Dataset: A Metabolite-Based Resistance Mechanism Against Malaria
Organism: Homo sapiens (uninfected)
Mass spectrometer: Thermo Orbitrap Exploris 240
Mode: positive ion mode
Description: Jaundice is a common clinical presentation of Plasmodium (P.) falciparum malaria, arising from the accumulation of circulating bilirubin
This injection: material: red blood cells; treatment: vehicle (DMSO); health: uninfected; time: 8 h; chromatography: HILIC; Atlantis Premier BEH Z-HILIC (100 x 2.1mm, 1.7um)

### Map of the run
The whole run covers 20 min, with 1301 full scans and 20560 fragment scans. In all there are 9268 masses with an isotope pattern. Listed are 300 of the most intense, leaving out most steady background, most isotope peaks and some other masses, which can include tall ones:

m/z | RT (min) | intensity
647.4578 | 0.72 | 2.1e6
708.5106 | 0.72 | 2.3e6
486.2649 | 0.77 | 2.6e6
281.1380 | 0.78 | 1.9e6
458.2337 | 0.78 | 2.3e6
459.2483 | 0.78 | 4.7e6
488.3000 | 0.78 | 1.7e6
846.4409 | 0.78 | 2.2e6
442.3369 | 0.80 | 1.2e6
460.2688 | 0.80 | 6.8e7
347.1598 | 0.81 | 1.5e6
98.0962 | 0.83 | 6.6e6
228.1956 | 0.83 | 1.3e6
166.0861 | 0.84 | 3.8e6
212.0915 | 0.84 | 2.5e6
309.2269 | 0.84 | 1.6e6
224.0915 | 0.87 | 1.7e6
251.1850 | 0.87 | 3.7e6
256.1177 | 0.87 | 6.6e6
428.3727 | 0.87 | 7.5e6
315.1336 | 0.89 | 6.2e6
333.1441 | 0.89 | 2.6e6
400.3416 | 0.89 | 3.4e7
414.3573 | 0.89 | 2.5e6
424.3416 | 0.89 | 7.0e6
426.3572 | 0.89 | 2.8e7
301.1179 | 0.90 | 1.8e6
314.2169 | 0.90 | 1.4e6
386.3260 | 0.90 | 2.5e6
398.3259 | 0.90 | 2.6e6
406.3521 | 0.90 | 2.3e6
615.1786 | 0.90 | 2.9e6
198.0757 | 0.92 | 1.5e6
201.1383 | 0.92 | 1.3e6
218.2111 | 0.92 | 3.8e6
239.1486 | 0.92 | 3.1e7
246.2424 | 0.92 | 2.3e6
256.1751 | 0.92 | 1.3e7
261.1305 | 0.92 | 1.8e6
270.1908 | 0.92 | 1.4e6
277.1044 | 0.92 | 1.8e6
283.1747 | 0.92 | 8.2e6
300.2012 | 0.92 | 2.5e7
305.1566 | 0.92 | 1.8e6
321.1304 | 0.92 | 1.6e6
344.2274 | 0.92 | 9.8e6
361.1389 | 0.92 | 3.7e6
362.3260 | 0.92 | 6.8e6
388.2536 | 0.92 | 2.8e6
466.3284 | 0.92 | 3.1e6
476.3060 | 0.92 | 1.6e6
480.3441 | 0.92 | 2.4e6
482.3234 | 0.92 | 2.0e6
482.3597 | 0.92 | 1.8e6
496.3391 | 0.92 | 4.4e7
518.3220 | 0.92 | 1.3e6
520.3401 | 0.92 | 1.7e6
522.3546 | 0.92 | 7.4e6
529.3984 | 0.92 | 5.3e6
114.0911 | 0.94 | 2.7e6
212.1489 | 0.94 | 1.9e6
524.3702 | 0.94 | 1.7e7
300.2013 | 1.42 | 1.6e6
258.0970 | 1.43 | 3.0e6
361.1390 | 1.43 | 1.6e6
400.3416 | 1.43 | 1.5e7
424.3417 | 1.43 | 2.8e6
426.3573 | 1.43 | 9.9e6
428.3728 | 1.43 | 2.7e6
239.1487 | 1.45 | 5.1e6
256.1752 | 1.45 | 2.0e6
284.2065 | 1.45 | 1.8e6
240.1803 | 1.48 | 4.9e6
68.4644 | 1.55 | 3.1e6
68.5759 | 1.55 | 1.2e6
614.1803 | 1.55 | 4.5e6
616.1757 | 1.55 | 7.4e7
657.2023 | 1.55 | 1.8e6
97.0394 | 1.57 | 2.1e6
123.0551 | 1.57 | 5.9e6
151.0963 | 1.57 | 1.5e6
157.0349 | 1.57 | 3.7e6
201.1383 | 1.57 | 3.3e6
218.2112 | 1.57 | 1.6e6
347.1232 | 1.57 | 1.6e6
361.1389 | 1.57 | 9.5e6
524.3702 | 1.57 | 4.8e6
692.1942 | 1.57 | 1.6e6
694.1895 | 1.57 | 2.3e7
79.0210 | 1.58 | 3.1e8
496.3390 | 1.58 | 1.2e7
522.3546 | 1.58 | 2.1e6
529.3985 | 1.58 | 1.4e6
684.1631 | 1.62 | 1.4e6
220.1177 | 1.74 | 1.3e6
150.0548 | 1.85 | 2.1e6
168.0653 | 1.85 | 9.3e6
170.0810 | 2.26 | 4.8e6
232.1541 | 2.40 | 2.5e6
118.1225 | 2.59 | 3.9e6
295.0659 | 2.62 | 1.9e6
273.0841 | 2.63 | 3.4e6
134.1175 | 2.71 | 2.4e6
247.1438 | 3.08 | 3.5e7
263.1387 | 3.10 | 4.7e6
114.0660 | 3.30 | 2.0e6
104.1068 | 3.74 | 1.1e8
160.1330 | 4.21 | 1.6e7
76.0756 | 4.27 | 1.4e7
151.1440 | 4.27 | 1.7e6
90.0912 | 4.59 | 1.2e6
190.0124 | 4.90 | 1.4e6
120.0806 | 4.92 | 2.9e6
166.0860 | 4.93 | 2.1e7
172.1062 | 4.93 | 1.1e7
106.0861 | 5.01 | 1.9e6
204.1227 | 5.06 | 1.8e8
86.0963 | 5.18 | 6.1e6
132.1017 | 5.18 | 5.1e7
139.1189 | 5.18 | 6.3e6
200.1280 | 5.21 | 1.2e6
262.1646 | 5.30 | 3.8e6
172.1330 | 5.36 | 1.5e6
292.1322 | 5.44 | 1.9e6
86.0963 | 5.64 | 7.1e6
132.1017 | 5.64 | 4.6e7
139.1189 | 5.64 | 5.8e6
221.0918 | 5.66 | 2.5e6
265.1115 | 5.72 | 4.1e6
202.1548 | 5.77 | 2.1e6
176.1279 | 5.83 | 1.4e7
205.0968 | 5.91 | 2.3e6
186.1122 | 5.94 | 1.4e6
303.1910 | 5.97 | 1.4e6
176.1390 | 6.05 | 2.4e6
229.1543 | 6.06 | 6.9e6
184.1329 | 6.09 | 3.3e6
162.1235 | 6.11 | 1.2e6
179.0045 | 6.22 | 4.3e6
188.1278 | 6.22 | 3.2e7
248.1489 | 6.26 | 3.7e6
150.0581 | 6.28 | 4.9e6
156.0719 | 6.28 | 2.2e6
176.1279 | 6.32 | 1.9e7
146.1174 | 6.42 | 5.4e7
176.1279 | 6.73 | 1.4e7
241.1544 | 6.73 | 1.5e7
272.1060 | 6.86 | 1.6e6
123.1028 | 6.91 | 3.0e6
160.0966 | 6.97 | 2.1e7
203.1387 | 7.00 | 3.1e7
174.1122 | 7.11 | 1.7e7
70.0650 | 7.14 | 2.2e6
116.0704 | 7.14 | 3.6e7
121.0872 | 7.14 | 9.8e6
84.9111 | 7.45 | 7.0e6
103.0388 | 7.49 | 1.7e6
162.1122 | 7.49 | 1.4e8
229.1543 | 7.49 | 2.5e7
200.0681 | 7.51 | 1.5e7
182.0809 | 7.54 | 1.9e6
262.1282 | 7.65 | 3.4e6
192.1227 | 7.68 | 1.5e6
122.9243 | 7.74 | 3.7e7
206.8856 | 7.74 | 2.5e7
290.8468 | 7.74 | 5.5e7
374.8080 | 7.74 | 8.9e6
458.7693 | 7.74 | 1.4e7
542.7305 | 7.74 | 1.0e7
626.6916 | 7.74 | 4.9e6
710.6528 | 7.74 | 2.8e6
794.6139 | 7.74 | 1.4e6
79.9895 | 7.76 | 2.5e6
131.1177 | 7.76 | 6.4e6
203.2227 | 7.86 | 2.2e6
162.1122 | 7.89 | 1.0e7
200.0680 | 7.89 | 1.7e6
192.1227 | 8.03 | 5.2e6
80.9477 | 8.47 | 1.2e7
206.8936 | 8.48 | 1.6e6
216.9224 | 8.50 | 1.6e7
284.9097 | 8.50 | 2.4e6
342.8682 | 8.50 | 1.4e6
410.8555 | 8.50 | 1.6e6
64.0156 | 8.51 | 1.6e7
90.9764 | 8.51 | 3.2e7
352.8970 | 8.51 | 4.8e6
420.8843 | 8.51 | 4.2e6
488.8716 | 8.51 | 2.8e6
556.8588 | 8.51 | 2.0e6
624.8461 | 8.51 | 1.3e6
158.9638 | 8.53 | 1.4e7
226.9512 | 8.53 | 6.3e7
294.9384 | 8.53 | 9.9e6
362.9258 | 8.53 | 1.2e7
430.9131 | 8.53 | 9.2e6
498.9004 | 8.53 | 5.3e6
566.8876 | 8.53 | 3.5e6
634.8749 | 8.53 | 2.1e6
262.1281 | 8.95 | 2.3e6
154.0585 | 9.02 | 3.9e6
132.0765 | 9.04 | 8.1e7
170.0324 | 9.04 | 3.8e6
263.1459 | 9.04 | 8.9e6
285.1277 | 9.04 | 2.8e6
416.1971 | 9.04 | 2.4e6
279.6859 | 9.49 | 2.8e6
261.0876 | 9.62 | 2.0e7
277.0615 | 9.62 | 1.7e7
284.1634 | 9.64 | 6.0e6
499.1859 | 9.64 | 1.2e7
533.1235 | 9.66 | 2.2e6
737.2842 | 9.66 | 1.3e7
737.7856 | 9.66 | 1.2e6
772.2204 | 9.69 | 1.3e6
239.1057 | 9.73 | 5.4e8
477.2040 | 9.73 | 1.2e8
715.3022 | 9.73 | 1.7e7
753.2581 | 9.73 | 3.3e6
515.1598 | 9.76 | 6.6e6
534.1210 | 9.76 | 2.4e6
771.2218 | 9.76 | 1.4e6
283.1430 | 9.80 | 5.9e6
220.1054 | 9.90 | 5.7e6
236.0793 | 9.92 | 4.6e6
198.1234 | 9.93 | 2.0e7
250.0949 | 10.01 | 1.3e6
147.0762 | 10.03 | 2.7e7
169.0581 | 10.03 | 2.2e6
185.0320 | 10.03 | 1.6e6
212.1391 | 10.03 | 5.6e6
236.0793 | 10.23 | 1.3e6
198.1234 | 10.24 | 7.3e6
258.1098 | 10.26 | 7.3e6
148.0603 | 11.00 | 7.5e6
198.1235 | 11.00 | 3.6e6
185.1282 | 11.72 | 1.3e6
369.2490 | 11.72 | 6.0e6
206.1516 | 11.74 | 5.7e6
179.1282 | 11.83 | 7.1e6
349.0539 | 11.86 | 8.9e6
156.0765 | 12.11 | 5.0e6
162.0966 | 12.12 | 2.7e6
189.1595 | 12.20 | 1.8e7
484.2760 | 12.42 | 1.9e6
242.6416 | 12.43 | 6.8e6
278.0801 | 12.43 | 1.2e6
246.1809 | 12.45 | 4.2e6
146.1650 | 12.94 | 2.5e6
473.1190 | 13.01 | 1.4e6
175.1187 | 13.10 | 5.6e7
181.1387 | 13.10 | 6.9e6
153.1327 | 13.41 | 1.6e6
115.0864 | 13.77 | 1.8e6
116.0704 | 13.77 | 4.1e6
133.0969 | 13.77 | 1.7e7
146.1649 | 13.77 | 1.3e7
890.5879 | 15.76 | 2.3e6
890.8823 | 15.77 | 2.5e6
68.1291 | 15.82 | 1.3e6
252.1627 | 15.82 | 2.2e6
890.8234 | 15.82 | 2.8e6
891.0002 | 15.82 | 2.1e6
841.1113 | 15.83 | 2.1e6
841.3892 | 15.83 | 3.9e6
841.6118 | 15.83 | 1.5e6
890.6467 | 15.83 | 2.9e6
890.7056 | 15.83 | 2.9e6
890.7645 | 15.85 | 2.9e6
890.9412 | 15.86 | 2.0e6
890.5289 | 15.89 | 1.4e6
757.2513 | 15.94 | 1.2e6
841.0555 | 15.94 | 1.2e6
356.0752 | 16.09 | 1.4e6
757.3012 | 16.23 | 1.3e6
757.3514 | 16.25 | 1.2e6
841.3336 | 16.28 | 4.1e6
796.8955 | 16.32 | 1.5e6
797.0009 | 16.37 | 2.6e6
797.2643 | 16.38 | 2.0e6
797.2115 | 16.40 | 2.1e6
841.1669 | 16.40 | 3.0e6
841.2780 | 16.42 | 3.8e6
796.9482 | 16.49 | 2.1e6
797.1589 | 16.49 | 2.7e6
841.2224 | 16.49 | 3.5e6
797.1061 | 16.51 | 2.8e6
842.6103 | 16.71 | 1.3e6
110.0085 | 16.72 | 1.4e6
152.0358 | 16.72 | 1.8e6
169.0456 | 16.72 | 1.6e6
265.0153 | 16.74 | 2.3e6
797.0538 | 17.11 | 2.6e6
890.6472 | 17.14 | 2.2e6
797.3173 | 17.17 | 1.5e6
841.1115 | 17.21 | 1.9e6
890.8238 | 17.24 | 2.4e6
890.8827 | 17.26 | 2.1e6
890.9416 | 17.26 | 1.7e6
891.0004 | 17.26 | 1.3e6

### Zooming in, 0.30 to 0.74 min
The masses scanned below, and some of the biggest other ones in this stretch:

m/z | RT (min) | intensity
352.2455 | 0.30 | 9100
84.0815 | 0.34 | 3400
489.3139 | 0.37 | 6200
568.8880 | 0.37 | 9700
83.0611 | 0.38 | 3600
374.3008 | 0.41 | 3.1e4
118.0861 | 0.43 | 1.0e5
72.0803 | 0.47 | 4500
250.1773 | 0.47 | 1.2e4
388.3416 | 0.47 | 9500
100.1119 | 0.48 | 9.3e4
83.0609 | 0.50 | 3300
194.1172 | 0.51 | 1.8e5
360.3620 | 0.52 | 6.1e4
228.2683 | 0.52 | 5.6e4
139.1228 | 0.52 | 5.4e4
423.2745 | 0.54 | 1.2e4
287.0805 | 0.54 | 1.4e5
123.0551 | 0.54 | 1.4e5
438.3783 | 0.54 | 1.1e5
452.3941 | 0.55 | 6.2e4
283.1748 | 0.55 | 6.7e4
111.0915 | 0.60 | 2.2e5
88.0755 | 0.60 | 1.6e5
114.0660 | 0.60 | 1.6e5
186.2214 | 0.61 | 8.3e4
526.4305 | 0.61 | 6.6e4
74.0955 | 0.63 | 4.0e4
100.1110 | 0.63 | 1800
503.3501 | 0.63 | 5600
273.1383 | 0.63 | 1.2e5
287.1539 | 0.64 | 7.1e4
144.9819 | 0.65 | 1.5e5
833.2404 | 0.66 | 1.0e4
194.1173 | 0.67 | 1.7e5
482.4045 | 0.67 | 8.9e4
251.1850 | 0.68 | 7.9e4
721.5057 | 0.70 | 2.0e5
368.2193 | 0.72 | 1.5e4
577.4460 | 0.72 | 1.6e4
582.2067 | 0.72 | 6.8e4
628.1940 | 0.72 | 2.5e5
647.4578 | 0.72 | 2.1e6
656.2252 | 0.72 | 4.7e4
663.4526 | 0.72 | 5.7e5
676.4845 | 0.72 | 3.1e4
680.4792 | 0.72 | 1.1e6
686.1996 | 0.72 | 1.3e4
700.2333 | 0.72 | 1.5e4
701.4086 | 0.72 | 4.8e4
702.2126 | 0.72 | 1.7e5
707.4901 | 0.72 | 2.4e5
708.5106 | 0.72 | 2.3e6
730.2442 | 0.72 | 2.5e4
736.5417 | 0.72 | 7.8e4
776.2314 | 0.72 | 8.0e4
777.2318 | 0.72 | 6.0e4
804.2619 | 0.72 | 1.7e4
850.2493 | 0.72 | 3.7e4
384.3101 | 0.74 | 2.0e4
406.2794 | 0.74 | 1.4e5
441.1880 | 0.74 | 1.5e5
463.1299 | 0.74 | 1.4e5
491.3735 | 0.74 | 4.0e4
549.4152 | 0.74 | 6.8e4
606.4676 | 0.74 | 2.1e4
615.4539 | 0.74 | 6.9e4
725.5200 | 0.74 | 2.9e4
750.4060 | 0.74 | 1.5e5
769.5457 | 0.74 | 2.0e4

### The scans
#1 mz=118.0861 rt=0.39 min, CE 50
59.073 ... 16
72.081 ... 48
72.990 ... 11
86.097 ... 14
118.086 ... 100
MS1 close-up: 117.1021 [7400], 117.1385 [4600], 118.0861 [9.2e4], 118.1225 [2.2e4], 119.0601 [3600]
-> The ion is C5H12NO2+. Confidence 1.00. Likely class: Carboxylic acids and derivatives.
Annotated peaks:
m/z 72.081 C4H10N+ (CH2O2 lost)
m/z 118.086 C5H12NO2+ precursor

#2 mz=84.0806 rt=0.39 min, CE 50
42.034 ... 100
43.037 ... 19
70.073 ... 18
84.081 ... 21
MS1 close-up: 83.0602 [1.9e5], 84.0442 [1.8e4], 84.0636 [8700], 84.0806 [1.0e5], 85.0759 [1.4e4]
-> The ion is C5H10N+. May be an in-source fragment. Confidence 0.98.
Annotated peaks:
m/z 42.034 C2H4N+ (C3H6 lost)
m/z 84.081 C5H10N+ precursor

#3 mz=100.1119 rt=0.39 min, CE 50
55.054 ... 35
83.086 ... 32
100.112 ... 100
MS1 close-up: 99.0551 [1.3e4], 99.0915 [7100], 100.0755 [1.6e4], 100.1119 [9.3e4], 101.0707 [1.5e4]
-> The ion is C6H14N+. Confidence 1.00.
Annotated peaks:
m/z 55.054 C4H7+ (C2H7N lost)
m/z 83.086 C6H11+ (NH3 lost)
m/z 100.112 C6H14N+ precursor

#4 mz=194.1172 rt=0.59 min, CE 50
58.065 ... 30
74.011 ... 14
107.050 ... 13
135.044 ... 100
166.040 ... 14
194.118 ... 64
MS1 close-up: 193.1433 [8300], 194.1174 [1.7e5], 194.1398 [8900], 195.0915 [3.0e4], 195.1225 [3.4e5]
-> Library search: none. Formula: undetermined. Mass differences fit C3H9N to 135.044. Low-mass fragments fit 58.065 C3H8N+.

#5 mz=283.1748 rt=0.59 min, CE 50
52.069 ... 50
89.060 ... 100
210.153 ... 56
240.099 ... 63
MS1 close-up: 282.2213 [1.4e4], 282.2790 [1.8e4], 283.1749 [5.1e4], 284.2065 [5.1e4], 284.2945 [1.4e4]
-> Ion C12H27O7+, likely [M+H]+ of C12H26O7; structure open. Much of the strong signal is not assigned to this ion.

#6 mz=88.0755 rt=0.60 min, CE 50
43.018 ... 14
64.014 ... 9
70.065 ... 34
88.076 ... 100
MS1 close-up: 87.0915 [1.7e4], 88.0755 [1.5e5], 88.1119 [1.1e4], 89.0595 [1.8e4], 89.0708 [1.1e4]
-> Ion C4H10NO+, likely [M+H]+ of C4H9NO; structure open. Confidence 0.76.
Annotated peaks:
m/z 43.018 C2H3O+ (C2H7N lost)
m/z 70.065 C4H8N+ (H2O lost)
m/z 88.076 C4H10NO+ precursor
Candidates for C4H9NO [M+H]+, with the chance of each:
3-aminobut-3-en-2-ol, C=C(N)C(C)O, p=0.15
2-(1-Aziridinyl)ethanol, OCCN1CC1, p=0.05
(1-methylaziridin-2-yl)methanol, CN1CC1CO, p=0.04
none of these, p=0.76

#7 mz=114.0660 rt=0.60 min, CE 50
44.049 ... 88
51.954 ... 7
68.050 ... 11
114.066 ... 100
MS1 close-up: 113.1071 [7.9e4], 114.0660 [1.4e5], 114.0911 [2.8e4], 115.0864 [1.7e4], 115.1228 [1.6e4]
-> Ion C4H8N3O+, likely [M+H]+ of C4H7N3O; structure open. Confidence 0.83.
Annotated peaks:
m/z 44.049 C2H6N+ (C2H2N2O lost)
m/z 114.066 C4H8N3O+ precursor
Candidates for C4H7N3O [M+H]+, with the chance of each:
Creatinine, CN1CC(=O)NC1=N, p=0.37
none of these, p=0.63

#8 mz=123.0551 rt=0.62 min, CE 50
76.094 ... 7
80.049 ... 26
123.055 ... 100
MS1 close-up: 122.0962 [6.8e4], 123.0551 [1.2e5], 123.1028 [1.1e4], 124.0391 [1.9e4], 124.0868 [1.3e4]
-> Ion C6H7N2O+, likely [M+H]+ of C6H6N2O; structure open. This scan alone may not settle the call. Confidence 0.78.
Annotated peaks:
m/z 80.049 C5H6N+ (HNCO lost)
m/z 123.055 C6H7N2O+ precursor
Candidates for C6H6N2O [M+H]+, with the chance of each:
Nicotinamide, NC(=O)c1cccnc1, p=0.39
Isonicotinamide, NC(=O)c1ccncc1, p=0.11
4H-pyrrolo[1,2-e][1,2,5]oxadiazine, C1=NOc2cccn2C1, p=0.05
none of these, p=0.45

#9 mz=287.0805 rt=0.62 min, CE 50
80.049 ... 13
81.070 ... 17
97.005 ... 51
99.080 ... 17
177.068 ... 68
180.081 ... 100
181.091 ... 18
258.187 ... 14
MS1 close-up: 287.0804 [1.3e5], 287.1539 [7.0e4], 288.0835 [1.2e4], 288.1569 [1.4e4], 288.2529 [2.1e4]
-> Tentative composition C9H21O6P2+. Confidence 0.70.
Annotated peaks:
m/z 81.070 C6H9+
m/z 97.005 CH6O3P+
m/z 99.080 C6H11O+
m/z 177.068 C7H14O3P+
Candidates for C9H20O6P2 [M+H]+, with the chance of each:
CCC1(COP(C)(=O)OC)COP(C)(=O)OC1, p=0.38
none of these, p=0.62

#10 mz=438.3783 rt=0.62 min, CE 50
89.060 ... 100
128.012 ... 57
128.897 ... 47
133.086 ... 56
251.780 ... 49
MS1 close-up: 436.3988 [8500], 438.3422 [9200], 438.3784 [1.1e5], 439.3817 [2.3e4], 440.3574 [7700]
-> Tentative composition C23H52NO6+. This scan alone may not settle the call. Confidence 0.70.

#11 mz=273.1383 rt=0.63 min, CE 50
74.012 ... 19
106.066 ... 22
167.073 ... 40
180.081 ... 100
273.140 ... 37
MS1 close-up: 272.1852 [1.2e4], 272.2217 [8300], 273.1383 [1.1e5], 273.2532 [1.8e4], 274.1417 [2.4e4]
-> Ion C19H17N2+, likely [M+H]+ of C19H16N2; structure open. Confidence 0.87.
Annotated peaks:
m/z 167.073 C12H9N+•
m/z 180.081 C13H10N+ (C6H7N lost)
m/z 273.140 C19H17N2+ precursor

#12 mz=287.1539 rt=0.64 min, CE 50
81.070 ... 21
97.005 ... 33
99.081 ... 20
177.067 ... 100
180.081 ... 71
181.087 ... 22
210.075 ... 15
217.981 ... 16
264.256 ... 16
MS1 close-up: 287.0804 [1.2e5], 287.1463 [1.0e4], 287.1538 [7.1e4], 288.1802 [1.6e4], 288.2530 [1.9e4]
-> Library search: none. Formula: undetermined. Low-mass fragments fit 99.081 C6H11O+, 81.070 C6H9+. The spectrum may be mixed.

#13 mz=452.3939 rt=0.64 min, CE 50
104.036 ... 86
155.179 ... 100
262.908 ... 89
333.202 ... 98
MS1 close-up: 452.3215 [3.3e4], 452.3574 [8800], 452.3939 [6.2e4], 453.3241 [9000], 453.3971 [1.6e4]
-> The ion is C24H54NO6+. This scan alone may not settle the call. Much of the strong signal is not assigned to this ion.

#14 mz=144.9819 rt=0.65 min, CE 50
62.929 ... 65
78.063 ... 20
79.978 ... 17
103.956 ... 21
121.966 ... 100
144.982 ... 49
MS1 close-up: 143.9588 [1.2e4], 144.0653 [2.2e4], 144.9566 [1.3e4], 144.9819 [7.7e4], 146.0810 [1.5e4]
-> Likely inorganic or metal-containing ion. Confidence 0.65.

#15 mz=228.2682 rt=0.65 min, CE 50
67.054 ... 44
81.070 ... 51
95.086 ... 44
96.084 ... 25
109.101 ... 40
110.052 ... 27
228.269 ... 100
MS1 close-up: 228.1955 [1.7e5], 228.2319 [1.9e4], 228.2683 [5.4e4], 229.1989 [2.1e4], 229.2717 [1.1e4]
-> The ion is C15H34N+. The spectrum may be mixed.

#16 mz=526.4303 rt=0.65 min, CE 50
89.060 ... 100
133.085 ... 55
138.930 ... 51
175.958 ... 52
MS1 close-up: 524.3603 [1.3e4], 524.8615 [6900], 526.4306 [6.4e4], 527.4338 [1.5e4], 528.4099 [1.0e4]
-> Tentatively CCCCCCCCCCCCCOCCOCCOCCOCCOCCOCCOCCO or a related isomer (C27H56O8, [M+NH4]+). Confidence 0.65. Likely class: Organooxygen compounds. This scan alone may not settle the call.

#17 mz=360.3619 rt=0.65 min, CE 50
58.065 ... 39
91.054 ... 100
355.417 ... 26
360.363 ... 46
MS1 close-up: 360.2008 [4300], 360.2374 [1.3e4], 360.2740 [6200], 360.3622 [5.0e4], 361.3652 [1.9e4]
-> Tentatively Cetalkonium, CCCCCCCCCCCCCCCC[N+](C)(C)Cc1ccccc1 or a related isomer (C25H46N, [M]+). Confidence 0.65. Likely class: Benzene and substituted derivatives.
Annotated peaks:
m/z 58.065 C3H8N+
m/z 91.054 C7H7+
m/z 360.363 C25H46N+ precursor

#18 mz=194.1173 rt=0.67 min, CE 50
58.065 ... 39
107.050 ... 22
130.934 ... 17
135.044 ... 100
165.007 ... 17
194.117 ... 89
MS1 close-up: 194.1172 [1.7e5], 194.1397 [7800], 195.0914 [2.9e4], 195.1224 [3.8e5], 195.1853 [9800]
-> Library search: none. Formula: undetermined. Mass differences fit C3H9N to 135.044. Low-mass fragments fit 58.065 C3H8N+.

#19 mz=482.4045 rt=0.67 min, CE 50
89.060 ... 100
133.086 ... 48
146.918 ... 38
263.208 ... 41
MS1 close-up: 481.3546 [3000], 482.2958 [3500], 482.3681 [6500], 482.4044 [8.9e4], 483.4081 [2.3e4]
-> Ion C25H56NO7+, likely [M+NH4]+ of C25H52O7; structure open. Confidence 0.90. Likely class: Organooxygen compounds. This scan alone may not settle the call.
Candidates for C25H52O7 [M+NH4]+, with the chance of each:
CCCCCCCCCCCCCOCCOCCOCCOCCOCCOCCO, p=0.44
CC(C)CCCCCCCCCCOCCOCCOCCOCCOCCOCCO, p=0.05
none of these, p=0.51

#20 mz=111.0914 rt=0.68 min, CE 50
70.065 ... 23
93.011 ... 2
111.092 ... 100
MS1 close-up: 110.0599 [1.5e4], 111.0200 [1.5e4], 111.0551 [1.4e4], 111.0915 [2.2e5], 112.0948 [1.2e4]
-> The ion is C6H11N2+. This scan alone may not settle the call. Confidence 0.97.
Annotated peaks:
m/z 70.065 C4H8N+ (C2H3N lost)
m/z 111.092 C6H11N2+ precursor

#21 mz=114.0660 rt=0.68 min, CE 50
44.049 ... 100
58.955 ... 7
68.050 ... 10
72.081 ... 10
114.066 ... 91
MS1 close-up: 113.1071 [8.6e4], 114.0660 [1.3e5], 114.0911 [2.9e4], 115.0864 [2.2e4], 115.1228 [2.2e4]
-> Ion C4H8N3O+, likely [M+H]+ of C4H7N3O; structure open. Confidence 0.83.
Annotated peaks:
m/z 44.049 C2H6N+ (C2H2N2O lost)
m/z 114.066 C4H8N3O+ precursor
Candidates for C4H7N3O [M+H]+, with the chance of each:
Creatinine, CN1CC(=O)NC1=N, p=0.37
none of these, p=0.63

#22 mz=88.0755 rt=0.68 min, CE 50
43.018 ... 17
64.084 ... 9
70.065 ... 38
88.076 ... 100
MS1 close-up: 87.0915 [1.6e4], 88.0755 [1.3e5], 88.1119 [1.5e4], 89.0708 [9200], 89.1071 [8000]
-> Ion C4H10NO+, likely [M+H]+ of C4H9NO; structure open. Confidence 0.84.
Annotated peaks:
m/z 43.018 C2H3O+ (C2H7N lost)
m/z 70.065 C4H8N+ (H2O lost)
m/z 88.076 C4H10NO+ precursor
Candidates for C4H9NO [M+H]+, with the chance of each:
2-(1-Aziridinyl)ethanol, OCCN1CC1, p=0.31
3-aminobut-3-en-2-ol, C=C(N)C(C)O, p=0.04
none of these, p=0.65

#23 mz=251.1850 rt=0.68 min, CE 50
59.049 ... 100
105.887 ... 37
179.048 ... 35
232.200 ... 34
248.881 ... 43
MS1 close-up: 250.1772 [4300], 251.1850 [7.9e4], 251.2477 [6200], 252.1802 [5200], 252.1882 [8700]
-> Tentative composition C12H27O5+. Much of the strong signal is not assigned to this ion.

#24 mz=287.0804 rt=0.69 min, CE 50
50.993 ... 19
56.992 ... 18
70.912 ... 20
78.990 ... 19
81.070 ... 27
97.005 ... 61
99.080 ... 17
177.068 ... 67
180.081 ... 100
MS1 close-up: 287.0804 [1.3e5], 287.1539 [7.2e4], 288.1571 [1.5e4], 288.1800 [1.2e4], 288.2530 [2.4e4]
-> Ion C9H21O6P2+, likely [M+H]+ of C9H20O6P2; structure open. Much of the strong signal is not assigned to this ion.

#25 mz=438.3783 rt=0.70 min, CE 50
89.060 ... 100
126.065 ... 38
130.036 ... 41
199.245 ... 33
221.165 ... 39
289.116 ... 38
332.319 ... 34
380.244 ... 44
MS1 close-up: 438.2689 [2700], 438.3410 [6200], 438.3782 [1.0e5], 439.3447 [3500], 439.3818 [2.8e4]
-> The ion is C23H52NO6+. This scan alone may not settle the call. Much of the strong signal is not assigned to this ion.

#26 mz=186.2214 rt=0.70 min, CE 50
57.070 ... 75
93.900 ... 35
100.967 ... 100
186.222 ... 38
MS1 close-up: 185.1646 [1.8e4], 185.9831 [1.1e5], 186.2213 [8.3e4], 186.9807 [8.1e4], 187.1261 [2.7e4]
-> The ion is C12H28N+. Much of the strong signal is not assigned to this ion. The spectrum may be mixed.

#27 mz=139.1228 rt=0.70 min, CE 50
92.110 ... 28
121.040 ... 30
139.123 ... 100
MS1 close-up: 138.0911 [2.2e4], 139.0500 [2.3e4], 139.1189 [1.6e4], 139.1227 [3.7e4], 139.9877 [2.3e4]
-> Tentative composition C8H15N2+. This scan alone may not settle the call. The spectrum may be mixed.

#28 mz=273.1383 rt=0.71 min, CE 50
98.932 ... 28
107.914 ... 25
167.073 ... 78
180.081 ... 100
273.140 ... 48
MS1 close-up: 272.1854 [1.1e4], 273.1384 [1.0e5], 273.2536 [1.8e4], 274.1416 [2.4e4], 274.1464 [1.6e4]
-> Tentative composition C19H17N2+. Confidence 0.89.
Annotated peaks:
m/z 167.073 C12H9N+•
m/z 180.081 C13H10N+ (C6H7N lost)
m/z 273.140 C19H17N2+ precursor
Candidates for C19H16N2 [M+H]+, with the chance of each:
N,N'-diphenylbenzenecarboximidamide, c1ccc(N=C(Nc2ccccc2)c2ccccc2)cc1, p=0.28
N-(benzhydrylideneamino)aniline, c1ccc(NN=C(c2ccccc2)c2ccccc2)cc1, p=0.05
none of these, p=0.67

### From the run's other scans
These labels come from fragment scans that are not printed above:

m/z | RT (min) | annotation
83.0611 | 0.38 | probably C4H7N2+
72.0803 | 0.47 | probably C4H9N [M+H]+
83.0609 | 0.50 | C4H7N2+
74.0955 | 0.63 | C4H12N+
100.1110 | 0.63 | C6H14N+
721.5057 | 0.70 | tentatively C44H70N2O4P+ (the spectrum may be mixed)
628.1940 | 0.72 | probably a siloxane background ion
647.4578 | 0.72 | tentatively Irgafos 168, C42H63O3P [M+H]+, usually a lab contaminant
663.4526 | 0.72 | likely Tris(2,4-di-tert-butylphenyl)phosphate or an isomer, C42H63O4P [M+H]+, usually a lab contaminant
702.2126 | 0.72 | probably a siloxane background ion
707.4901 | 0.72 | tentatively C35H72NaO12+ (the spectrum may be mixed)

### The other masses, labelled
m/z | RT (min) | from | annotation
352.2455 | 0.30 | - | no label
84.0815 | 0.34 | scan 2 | C5H10N+
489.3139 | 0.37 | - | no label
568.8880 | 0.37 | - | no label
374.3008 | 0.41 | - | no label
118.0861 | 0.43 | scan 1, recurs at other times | C5H12NO2+ (perhaps background, or a peak's tail)
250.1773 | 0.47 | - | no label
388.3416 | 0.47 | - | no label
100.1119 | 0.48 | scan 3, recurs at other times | C6H14N+ (perhaps background, or a peak's tail)
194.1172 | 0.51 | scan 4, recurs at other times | no label (perhaps background, or a peak's tail)
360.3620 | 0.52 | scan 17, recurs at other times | tentatively Cetalkonium or an isomer, C25H46N [M]+, usually a lab contaminant (perhaps background, or a peak's tail)
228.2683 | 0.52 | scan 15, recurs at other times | probably C15H34N+ (the spectrum may be mixed) (perhaps background, or a peak's tail)
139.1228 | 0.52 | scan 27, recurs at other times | tentatively C8H15N2+ (the spectrum may be mixed) (perhaps background, or a peak's tail)
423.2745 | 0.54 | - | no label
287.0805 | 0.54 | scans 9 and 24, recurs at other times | probably C9H20O6P2 [M+H]+ (the spectrum may be mixed) (perhaps background, or a peak's tail)
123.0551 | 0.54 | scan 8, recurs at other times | probably C6H6N2O [M+H]+ (perhaps background, or a peak's tail)
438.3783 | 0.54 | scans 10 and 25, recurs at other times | tentatively C23H52NO6+ (perhaps background, or a peak's tail)
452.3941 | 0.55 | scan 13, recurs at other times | probably C24H54NO6+ (the spectrum may be mixed) (perhaps background, or a peak's tail)
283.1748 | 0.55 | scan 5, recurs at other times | probably C12H26O7 [M+H]+ (the spectrum may be mixed) (perhaps background, or a peak's tail)
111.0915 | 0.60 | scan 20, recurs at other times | probably C6H11N2+ (perhaps background, or a peak's tail)
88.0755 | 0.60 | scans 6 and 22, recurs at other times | probably C4H9NO [M+H]+ (perhaps background, or a peak's tail)
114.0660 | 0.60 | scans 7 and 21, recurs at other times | probably C4H7N3O [M+H]+ (perhaps background, or a peak's tail)
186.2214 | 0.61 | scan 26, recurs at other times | probably C12H28N+ (the spectrum may be mixed) (perhaps background, or a peak's tail)
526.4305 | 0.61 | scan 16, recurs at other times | tentatively CCCCCCCCCCCCCOCCOCCOCCOCCOCCOCCOCCO or an isomer, C27H56O8 [M+NH4]+, usually a lab contaminant (perhaps background, or a peak's tail)
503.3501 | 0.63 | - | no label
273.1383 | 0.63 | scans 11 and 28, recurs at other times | probably C19H16N2 [M+H]+ (perhaps background, or a peak's tail)
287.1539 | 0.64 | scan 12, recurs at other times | no label (perhaps background, or a peak's tail)
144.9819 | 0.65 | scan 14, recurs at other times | probably an inorganic or metal-containing ion (perhaps background, or a peak's tail)
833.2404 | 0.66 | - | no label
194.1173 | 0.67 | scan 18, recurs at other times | no label (perhaps background, or a peak's tail)
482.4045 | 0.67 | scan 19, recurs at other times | probably C25H52O7 [M+NH4]+ (perhaps background, or a peak's tail)
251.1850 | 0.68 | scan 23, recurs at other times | tentatively C12H27O5+ (the spectrum may be mixed) (perhaps background, or a peak's tail)
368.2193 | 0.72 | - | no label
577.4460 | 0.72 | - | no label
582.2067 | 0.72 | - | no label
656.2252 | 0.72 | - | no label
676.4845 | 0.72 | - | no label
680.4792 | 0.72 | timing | probably [M+NH4]+ of the molecule that gives 663.4526 (likely Tris(2,4-di-tert-butylphenyl)phosphate or an isomer), usually a lab contaminant
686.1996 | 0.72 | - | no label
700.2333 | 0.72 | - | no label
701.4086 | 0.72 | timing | probably [M+K]+ of the molecule that gives 663.4526 (likely Tris(2,4-di-tert-butylphenyl)phosphate or an isomer), usually a lab contaminant
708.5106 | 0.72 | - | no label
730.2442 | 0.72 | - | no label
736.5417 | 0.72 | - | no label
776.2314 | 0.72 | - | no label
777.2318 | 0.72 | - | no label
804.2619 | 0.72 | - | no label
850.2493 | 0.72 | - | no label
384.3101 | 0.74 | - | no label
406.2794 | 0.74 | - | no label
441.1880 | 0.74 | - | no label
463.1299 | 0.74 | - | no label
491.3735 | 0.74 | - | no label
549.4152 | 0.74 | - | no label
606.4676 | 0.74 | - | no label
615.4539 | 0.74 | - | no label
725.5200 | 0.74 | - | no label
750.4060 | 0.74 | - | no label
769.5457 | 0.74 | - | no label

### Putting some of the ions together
- At 0.72 min, 3 masses probably come from one molecule, likely Tris(2,4-di-tert-butylphenyl)phosphate or an isomer (C42H63O4P), usually a lab contaminant: 663.4526 [M+H]+, 680.4792 [M+NH4]+ and 701.4086 [M+K]+.